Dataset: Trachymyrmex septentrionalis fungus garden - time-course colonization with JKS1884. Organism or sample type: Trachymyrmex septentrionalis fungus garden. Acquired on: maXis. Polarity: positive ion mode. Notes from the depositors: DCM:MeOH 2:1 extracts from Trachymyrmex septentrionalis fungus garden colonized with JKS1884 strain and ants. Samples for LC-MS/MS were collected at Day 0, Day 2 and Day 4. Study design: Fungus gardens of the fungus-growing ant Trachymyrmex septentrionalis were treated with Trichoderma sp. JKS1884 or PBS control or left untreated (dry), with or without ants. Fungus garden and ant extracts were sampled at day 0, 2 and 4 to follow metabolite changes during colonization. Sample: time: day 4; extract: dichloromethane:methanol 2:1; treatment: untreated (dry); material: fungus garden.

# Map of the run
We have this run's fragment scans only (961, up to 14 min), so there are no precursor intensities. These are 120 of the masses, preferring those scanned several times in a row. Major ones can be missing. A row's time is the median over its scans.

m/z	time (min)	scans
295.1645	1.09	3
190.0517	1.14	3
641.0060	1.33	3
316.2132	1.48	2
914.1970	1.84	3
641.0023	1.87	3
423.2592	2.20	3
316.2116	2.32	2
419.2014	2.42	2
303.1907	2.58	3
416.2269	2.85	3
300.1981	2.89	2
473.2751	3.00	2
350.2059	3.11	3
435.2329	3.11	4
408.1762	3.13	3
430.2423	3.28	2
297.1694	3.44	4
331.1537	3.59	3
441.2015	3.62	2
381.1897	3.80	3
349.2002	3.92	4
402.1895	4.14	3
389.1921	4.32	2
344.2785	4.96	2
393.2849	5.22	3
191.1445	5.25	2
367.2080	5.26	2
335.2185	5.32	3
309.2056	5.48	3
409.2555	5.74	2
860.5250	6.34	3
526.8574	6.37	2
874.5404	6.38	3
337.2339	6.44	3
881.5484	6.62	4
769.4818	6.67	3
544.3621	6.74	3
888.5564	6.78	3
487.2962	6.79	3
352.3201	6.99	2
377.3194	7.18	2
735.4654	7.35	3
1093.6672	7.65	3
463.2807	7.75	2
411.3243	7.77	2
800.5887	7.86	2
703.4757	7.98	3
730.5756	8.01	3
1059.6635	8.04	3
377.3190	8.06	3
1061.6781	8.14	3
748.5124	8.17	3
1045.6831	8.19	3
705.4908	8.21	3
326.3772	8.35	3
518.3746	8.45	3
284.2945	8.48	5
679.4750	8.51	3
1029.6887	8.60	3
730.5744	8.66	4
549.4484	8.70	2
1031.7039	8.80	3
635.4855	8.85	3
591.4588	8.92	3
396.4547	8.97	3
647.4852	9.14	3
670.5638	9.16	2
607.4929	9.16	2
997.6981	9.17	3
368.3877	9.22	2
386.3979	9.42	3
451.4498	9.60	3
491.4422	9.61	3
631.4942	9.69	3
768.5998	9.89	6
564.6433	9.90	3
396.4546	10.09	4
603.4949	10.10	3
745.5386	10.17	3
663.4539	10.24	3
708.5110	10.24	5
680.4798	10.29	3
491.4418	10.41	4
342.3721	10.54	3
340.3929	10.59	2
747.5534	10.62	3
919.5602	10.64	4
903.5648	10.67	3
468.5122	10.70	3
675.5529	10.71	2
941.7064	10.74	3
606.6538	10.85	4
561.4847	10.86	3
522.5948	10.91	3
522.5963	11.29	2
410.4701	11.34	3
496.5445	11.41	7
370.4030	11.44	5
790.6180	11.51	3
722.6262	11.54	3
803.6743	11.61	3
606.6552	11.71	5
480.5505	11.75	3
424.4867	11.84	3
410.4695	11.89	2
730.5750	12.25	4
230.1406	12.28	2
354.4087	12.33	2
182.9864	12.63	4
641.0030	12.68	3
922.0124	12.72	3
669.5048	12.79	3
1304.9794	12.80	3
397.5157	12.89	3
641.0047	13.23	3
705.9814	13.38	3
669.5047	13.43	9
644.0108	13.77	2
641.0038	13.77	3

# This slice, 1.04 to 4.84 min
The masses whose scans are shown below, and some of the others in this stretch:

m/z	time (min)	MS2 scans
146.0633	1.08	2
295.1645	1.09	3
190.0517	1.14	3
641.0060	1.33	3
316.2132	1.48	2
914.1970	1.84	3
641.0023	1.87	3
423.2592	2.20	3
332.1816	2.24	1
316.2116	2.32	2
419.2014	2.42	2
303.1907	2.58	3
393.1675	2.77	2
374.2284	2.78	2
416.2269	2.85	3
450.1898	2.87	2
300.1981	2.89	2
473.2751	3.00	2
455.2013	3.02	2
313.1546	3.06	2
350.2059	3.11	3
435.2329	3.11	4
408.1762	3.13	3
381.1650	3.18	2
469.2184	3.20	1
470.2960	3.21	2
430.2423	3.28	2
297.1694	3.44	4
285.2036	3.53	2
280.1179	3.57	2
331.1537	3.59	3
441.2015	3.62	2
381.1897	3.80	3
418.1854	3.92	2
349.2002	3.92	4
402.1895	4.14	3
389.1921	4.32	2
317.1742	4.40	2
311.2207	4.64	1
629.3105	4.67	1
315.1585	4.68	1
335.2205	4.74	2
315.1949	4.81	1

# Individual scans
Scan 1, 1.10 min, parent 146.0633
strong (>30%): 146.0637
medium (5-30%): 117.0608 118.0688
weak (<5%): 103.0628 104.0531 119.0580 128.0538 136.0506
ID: Composition C6H12NOS+; not identified further. Estimated probability 0.99.
Fragment ions:
  m/z 146.0637 C6H12NOS+ (precursor)
  m/z 128.0538 C6H10NS+ (loss of H2O)
  m/z 118.0688 C5H12NS+ (loss of CO)
  m/z 104.0531 C4H10NS+ (loss of C2H2O)

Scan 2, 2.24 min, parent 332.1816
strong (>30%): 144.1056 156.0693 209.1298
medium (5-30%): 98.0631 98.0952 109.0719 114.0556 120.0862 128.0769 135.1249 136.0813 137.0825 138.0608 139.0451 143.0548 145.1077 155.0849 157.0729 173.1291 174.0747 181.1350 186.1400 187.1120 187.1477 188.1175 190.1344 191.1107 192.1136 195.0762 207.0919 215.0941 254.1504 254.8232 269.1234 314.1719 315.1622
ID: C14H26N3O6+; most likely C14H25N3O6 as [M+H]+. No structure assigned. This scan alone may not settle the call. Estimated probability 0.89.
Fragment ions:
  m/z 314.1719 C14H24N3O5+ (loss of H2O)
  m/z 254.1504 C12H20N3O3+ (loss of C2H6O3)
  m/z 215.0941 C13H13NO2+•
  m/z 209.1298 C11H17N2O2+
  m/z 190.1344 C11H16N3+
  m/z 187.1120 C13H15O+
  m/z 181.1350 C10H17N2O+
  m/z 173.1291 C8H17N2O2+
  m/z 156.0693 C10H8N2+•
  m/z 137.0825 C5H13O4+
  m/z 114.0556 C5H8NO2+

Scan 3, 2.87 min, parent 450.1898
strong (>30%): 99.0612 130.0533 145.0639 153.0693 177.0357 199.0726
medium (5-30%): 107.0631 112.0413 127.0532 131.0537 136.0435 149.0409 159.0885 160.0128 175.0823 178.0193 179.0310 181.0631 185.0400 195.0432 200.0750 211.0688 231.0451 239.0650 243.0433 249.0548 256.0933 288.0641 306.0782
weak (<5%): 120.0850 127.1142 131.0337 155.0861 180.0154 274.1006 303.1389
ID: C18H32N3O8S+; most likely C18H31N3O8S as [M+H]+. No structure assigned. Estimated probability 0.99. Likely class: Carboxylic acids and derivatives.
Fragment ions:
  m/z 306.0782 C10H16N3O6S+
  m/z 256.0933 C10H14N3O5+
  m/z 249.0548 C8H13N2O5S+
  m/z 243.0433 C9H11N2O4S+
  m/z 239.0650 C14H11N2S+
  m/z 199.0726 C8H11N2O4+
  m/z 179.0310 C4H7N2O6+
  m/z 178.0193 C8H6N2OS+•
  m/z 177.0357 C8H7N3S+•
  m/z 155.0861 C12H11+
  m/z 153.0693 C4H13N2O2S+
  m/z 145.0639 C8H7N3+•
  m/z 136.0435 C4H10NO2S+
  m/z 131.0337 C5H7O4+
  m/z 130.0533 C8H6N2+•
  m/z 120.0850 C5H14NS+

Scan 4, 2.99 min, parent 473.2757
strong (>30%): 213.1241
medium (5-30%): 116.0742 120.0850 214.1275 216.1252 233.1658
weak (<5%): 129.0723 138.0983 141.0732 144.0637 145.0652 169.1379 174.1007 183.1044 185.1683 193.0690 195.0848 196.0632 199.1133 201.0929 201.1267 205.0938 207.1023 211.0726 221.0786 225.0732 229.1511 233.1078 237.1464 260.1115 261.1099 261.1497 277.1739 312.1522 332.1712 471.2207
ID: C25H37N4O5+; most likely C25H36N4O5 as [M+H]+. No structure assigned. Estimated probability 0.93. Likely class: Polypeptides.
Fragment ions:
  m/z 233.1658 C14H21N2O+
  m/z 216.1252 C10H18NO4+
  m/z 213.1241 C10H17N2O3+
Possible structures for C25H36N4O5 [M+H]+ (probability):
  Ile-Phe-Pro-Pro, CCC(C)C(N)C(=O)NC(Cc1ccccc1)C(=O)N1CCCC1C(=O)N1CCCC1C(=O)O (0.11)
  CCC(C)C(NC(=O)C(N)Cc1ccccc1)C(=O)N1CCCC1C(=O)N1CCCC1C(=O)O (in silico) (0.11)
  CC(C)CC(NC(=O)C(N)Cc1ccccc1)C(=O)N1CCCC1C(=O)N1CCCC1C(=O)O (in silico) (0.09)
  not listed (0.69)

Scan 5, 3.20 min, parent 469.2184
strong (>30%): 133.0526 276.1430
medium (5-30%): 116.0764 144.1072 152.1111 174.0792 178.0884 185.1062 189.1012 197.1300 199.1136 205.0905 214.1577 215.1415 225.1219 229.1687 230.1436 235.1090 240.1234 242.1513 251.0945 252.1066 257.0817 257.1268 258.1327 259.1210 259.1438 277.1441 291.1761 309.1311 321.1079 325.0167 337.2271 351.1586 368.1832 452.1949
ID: Not annotated.

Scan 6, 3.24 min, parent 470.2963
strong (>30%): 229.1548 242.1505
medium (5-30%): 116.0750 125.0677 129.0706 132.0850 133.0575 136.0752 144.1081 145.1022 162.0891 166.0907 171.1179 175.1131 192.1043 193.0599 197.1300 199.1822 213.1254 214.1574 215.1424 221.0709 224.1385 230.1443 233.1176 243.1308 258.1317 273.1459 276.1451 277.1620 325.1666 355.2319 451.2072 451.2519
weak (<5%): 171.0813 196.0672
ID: C22H40N5O6+; most likely C22H39N5O6 as [M+H]+. No structure assigned. Estimated probability 0.93.
Fragment ions:
  m/z 325.1666 C17H25O6+
  m/z 276.1451 C12H22NO6+
  m/z 273.1459 C12H21N2O5+
  m/z 243.1308 C6H19N4O6+
  m/z 242.1505 C11H20N3O3+
  m/z 233.1176 C14H17O3+
  m/z 229.1548 C11H21N2O3+
  m/z 213.1254 C10H17N2O3+
  m/z 199.1822 C11H23N2O+
  m/z 197.1300 C10H17N2O2+
  m/z 175.1131 C12H15O+
  m/z 171.1179 C13H15+
  m/z 171.0813 C12H11O+
  m/z 162.0891 C5H12N3O3+
  m/z 145.1022 C11H13+
  m/z 129.0706 C10H9+

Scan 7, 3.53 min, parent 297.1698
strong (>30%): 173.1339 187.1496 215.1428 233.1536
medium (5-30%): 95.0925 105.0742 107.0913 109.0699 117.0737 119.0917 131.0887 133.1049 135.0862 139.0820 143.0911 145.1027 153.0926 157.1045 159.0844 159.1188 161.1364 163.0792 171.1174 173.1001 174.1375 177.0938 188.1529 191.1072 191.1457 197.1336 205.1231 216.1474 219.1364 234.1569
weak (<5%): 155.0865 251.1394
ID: C16H25O5+; most likely C16H24O5 as [M+H]+. No structure assigned. Estimated probability 0.97.
Fragment ions:
  m/z 233.1536 C15H21O2+ (loss of CH2O2 + H2O)
  m/z 215.1428 C15H19O+
  m/z 205.1231 C13H17O2+ (loss of C3H8O3)
  m/z 197.1336 C15H17+
  m/z 191.1072 C12H15O2+
  m/z 187.1496 C14H19+
  m/z 173.1339 C13H17+
  m/z 171.1174 C13H15+
  m/z 155.0865 C12H11+
  m/z 153.0926 C9H13O2+
  m/z 145.1027 C11H13+
Possible structures for C16H24O5 [M+H]+ (probability):
  Asperolide C, CC1(C(=O)O)CCCC2(C)C3CC(=O)OC3(CO)CCC12 (0.07)
  C=C1C(O)CC2C(C)(C(=O)O)CCCC2(C)C1CC(=O)O (0.04)
  not listed (0.89)

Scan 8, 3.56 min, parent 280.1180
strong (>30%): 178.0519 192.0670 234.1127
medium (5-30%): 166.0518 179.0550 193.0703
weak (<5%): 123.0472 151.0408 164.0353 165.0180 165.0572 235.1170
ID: C14H18NO5+; most likely C14H17NO5 as [M+H]+. No structure assigned. Estimated probability 1.00. Likely class: Carboxylic acids and derivatives.
Fragment ions:
  m/z 234.1127 C13H16NO3+ (loss of CH2O2)
  m/z 192.0670 C10H10NO3+ (loss of C4H8O2)
  m/z 178.0519 C9H8NO3+
  m/z 166.0518 C8H8NO3+
Possible structures for C14H17NO5 [M+H]+ (probability):
  CC(C)CC(C(=O)O)N1Cc2c(O)cc(O)cc2C1=O (in silico) (0.22)
  not listed (0.78)

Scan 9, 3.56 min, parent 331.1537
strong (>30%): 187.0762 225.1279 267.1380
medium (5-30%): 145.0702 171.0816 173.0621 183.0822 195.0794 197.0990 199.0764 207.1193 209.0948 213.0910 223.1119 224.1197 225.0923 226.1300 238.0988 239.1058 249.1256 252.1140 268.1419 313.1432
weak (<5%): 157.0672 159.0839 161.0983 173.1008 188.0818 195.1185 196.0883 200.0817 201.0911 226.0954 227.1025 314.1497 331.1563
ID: C19H23O5+; most likely C19H22O5 as [M+H]+. No structure assigned. Estimated probability 0.99.
Fragment ions:
  m/z 331.1563 C19H23O5+ (precursor)
  m/z 313.1432 C19H21O4+ (loss of H2O)
  m/z 267.1380 C18H19O2+ (loss of CH2O2 + H2O)
  m/z 238.0988 C16H14O2+•
  m/z 225.1279 C16H17O+
  m/z 225.0923 C15H13O2+
  m/z 224.1197 C16H16O+•
  m/z 223.1119 C16H15O+
  m/z 213.0910 C14H13O2+
  m/z 207.1193 C16H15+
  m/z 199.0764 C13H11O2+
  m/z 195.1185 C15H15+
  m/z 187.0762 C12H11O2+
  m/z 183.0822 C13H11O+
  m/z 171.0816 C12H11O+

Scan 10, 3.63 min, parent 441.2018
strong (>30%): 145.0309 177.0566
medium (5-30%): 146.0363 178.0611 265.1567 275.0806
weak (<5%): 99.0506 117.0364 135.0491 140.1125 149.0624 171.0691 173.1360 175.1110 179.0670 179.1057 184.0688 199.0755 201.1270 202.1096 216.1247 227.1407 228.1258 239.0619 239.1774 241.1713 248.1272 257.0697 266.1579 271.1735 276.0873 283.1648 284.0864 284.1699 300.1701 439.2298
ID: Diferuloyl putrescine, COc1cc(C=CC(=O)NCCCCNC(=O)C=Cc2ccc(O)c(OC)c2)ccc1O; C24H28N2O6, [M+H]+. No standard was run. Estimated probability 0.90. Likely class: Cinnamic acids and derivatives.
Fragment ions:
  m/z 265.1567 C14H21N2O3+
  m/z 177.0566 C10H9O3+ feruloyl acylium
Possible structures for C24H28N2O6 [M+H]+ (probability):
  Diferuloyl putrescine, COc1cc(C=CC(=O)NCCCCNC(=O)C=Cc2ccc(O)c(OC)c2)ccc1O (0.90)
  not listed (0.10)

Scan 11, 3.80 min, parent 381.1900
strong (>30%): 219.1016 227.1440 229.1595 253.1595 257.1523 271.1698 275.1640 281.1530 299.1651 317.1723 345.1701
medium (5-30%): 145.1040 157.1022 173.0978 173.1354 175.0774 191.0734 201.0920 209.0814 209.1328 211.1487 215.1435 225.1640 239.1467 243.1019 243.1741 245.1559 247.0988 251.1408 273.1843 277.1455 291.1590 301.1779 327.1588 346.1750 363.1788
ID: C20H29O7+; most likely C20H28O7 as [M+H]+. No structure assigned. Estimated probability 0.96.
Fragment ions:
  m/z 345.1701 C20H25O5+ (loss of 2 H2O)
  m/z 327.1588 C20H23O4+ (loss of 3 H2O)
  m/z 299.1651 C19H23O3+
  m/z 291.1590 C17H23O4+ (loss of C3H6O3)
  m/z 277.1455 C16H21O4+
  m/z 275.1640 C17H23O3+
  m/z 271.1698 C18H23O2+
  m/z 253.1595 C18H21O+
  m/z 247.0988 C14H15O4+
  m/z 245.1559 C16H21O2+
  m/z 243.1741 C17H23O+
  m/z 229.1595 C16H21O+
  m/z 227.1440 C16H19O+
  m/z 225.1640 C17H21+
  m/z 219.1016 C13H15O3+
  m/z 215.1435 C15H19O+
  m/z 211.1487 C16H19+
  m/z 209.1328 C16H17+
  m/z 209.0814 C11H13O4+
  m/z 201.0920 C13H13O2+
  m/z 175.0774 C11H11O2+
  m/z 173.0978 C12H13O+
  m/z 157.1022 C12H13+

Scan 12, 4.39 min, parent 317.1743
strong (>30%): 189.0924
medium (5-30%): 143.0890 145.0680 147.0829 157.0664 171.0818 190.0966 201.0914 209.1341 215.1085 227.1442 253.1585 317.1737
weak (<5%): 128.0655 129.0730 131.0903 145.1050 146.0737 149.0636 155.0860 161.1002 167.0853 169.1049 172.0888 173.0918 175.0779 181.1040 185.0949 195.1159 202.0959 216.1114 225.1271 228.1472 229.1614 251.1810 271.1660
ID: C19H25O4+; most likely C19H24O4 as [M+H]+. No structure assigned. Estimated probability 0.98. Likely class: Prenol lipids.
Fragment ions:
  m/z 317.1737 C19H25O4+ (precursor)
  m/z 253.1585 C18H21O+ (loss of CH2O2 + H2O)
  m/z 227.1442 C16H19O+ (loss of C3H6O3)
  m/z 215.1085 C14H15O2+
  m/z 209.1341 C16H17+
  m/z 201.0914 C13H13O2+
  m/z 189.0924 C12H13O2+
  m/z 171.0818 C12H11O+
  m/z 157.0664 C11H9O+

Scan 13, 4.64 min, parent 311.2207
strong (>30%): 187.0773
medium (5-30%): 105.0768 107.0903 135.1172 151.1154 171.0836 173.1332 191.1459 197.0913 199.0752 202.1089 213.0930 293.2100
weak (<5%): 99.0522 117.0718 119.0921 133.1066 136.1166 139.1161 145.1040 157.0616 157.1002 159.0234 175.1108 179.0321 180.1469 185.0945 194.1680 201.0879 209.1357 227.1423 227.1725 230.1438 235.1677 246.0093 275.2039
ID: Tentative composition C18H31O4+. Much of the strong signal is not assigned to this ion.

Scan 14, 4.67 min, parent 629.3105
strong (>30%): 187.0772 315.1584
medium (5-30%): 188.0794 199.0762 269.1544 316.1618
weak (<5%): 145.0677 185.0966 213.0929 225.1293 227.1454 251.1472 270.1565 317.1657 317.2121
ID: Composition C38H45O8+; not identified further.

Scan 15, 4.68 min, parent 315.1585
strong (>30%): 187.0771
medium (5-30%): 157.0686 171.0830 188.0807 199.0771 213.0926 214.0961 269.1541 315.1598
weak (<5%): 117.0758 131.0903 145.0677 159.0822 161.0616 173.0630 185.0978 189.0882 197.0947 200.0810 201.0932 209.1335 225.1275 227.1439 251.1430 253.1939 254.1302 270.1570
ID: [M+H]+ of C19H22O4; best candidate, uncertain: CC(=O)c1ccc2c(c1)C(=O)CC1C(C)(C(=O)O)CCCC21C. Estimated probability 0.60. Likely class: Prenol lipids.
Fragment ions:
  m/z 315.1598 C19H23O4+ (precursor)
  m/z 269.1541 C18H21O2+ (loss of CH2O2)
  m/z 227.1439 C16H19O+ (loss of C3H4O3)
  m/z 213.0926 C14H13O2+
  m/z 199.0771 C13H11O2+
  m/z 187.0771 C12H11O2+
Possible structures for C19H22O4 [M+H]+ (probability):
  CC(=O)c1ccc2c(c1)C(=O)CC1C(C)(C(=O)O)CCCC21C (0.60)
  not listed (0.40)

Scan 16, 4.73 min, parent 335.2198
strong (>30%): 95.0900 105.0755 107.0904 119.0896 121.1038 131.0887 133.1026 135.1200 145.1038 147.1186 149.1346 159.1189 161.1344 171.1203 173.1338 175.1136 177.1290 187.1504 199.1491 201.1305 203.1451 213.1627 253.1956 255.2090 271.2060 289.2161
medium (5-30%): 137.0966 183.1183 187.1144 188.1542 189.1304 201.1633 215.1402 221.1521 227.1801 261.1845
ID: C20H31O4+; most likely C20H30O4 as [M+H]+. No structure assigned. Much of the strong signal is not assigned to this ion.

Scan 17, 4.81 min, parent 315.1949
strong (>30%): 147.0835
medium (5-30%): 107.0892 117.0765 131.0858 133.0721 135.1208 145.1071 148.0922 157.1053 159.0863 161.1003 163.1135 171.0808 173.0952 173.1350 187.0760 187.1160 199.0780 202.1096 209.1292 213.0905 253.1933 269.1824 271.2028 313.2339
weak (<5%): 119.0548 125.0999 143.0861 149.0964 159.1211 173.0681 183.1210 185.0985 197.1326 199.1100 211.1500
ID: C20H27O3+; most likely C20H26O3 as [M+H]+. No structure assigned. Much of the strong signal is not assigned to this ion.

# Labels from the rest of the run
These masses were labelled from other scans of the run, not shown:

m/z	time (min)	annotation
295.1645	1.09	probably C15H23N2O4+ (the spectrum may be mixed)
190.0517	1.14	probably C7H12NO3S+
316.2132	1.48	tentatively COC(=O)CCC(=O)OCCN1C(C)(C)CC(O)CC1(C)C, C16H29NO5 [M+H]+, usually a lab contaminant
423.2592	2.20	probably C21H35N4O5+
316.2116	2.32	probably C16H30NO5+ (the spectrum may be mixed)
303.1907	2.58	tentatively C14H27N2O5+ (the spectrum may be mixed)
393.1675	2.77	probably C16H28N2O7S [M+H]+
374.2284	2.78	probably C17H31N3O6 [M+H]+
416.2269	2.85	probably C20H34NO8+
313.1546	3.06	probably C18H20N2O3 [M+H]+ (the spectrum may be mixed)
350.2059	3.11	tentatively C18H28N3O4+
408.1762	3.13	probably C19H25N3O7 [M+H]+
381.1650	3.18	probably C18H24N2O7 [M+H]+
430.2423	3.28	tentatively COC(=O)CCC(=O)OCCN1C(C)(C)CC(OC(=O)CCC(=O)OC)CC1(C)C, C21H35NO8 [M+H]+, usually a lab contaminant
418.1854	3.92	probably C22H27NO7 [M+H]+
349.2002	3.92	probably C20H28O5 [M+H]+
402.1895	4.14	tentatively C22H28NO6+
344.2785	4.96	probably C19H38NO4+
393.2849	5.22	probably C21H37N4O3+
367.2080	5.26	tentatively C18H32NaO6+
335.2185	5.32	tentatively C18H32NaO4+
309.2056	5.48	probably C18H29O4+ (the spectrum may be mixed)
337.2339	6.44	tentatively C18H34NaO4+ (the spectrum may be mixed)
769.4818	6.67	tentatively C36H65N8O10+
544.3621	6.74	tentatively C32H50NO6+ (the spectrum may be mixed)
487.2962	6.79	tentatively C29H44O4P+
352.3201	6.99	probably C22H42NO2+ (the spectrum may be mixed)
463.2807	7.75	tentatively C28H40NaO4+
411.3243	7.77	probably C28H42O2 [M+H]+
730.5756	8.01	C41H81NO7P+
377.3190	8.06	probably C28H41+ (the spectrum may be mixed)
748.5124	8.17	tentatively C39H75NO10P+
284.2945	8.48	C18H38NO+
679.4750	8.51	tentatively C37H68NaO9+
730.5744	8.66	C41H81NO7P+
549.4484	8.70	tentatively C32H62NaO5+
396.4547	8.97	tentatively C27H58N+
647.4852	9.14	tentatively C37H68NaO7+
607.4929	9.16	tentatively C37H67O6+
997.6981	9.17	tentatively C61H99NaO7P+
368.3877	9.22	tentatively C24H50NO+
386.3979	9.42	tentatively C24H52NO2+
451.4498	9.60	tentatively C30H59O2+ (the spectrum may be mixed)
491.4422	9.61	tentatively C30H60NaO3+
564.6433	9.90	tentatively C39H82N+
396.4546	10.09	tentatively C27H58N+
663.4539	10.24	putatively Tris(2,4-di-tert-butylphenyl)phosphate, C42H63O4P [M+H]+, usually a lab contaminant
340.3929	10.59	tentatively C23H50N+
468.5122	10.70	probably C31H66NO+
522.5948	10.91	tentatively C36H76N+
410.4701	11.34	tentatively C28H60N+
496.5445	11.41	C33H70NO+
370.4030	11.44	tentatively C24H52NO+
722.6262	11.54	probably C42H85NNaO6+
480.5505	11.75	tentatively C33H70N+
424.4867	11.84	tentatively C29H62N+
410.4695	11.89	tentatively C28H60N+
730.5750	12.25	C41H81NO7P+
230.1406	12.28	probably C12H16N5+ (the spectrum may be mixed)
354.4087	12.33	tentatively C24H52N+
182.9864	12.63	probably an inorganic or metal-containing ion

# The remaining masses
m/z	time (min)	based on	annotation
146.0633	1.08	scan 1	C6H12NOS+
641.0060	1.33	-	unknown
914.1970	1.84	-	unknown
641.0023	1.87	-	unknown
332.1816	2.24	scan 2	probably C14H25N3O6 [M+H]+
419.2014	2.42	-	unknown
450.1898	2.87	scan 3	probably C18H31N3O8S [M+H]+
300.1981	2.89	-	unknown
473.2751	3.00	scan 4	probably C25H36N4O5 [M+H]+
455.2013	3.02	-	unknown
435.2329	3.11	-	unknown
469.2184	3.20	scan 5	unknown
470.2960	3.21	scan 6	probably C22H39N5O6 [M+H]+
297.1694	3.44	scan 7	probably C16H24O5 [M+H]+
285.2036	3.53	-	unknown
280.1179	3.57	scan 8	probably C14H17NO5 [M+H]+
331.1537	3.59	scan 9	probably C19H22O5 [M+H]+
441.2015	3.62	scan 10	Diferuloyl putrescine, C24H28N2O6 [M+H]+
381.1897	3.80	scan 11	probably C20H28O7 [M+H]+
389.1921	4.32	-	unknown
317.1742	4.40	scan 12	probably C19H24O4 [M+H]+
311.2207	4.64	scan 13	tentatively C18H31O4+ (the spectrum may be mixed)
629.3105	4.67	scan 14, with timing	probably [2M+H]+ of the molecule that gives 315.1585 (tentatively CC(=O)c1ccc2c(c1)C(=O)CC1C(C)(C(=O)O)CCCC21C)
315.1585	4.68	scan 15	tentatively CC(=O)c1ccc2c(c1)C(=O)CC1C(C)(C(=O)O)CCCC21C, C19H22O4 [M+H]+
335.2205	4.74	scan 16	probably C20H30O4 [M+H]+ (the spectrum may be mixed)
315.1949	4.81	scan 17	probably C20H26O3 [M+H]+ (the spectrum may be mixed)
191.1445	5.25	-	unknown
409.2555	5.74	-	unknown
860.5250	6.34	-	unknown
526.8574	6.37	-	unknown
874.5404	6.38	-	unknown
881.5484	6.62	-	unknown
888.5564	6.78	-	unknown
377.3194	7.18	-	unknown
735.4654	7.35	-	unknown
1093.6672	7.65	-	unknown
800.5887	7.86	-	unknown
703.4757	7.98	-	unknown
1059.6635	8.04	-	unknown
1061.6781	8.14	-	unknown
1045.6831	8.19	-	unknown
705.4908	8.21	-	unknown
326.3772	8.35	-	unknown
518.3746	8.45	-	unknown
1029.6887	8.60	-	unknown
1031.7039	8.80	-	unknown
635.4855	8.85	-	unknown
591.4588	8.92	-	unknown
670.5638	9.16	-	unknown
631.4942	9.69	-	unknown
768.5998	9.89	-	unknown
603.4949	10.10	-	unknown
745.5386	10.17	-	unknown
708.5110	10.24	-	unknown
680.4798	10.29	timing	probably [M+NH4]+ of the molecule that gives 663.4539 (putatively Tris(2,4-di-tert-butylphenyl)phosphate), usually a lab contaminant
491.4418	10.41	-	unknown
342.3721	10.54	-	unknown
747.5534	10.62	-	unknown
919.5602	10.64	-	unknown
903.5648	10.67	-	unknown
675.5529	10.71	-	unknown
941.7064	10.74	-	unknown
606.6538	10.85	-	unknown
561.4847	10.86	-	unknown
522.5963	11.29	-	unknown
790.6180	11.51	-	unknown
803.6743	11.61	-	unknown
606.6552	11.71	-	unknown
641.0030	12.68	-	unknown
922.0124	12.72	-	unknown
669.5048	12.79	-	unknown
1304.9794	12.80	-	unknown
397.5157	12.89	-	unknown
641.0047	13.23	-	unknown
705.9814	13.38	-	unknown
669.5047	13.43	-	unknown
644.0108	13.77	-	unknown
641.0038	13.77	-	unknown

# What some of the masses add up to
- At 4.68 min, 2 masses probably come from one molecule, tentatively CC(=O)c1ccc2c(c1)C(=O)CC1C(C)(C(=O)O)CCCC21C (C19H22O4): 315.1585 [M+H]+ and 629.3105 [2M+H]+.
- At 10.24 min, 2 masses probably come from one molecule, putatively Tris(2,4-di-tert-butylphenyl)phosphate (C42H63O4P), usually a lab contaminant: 663.4539 [M+H]+ and 680.4798 [M+NH4]+.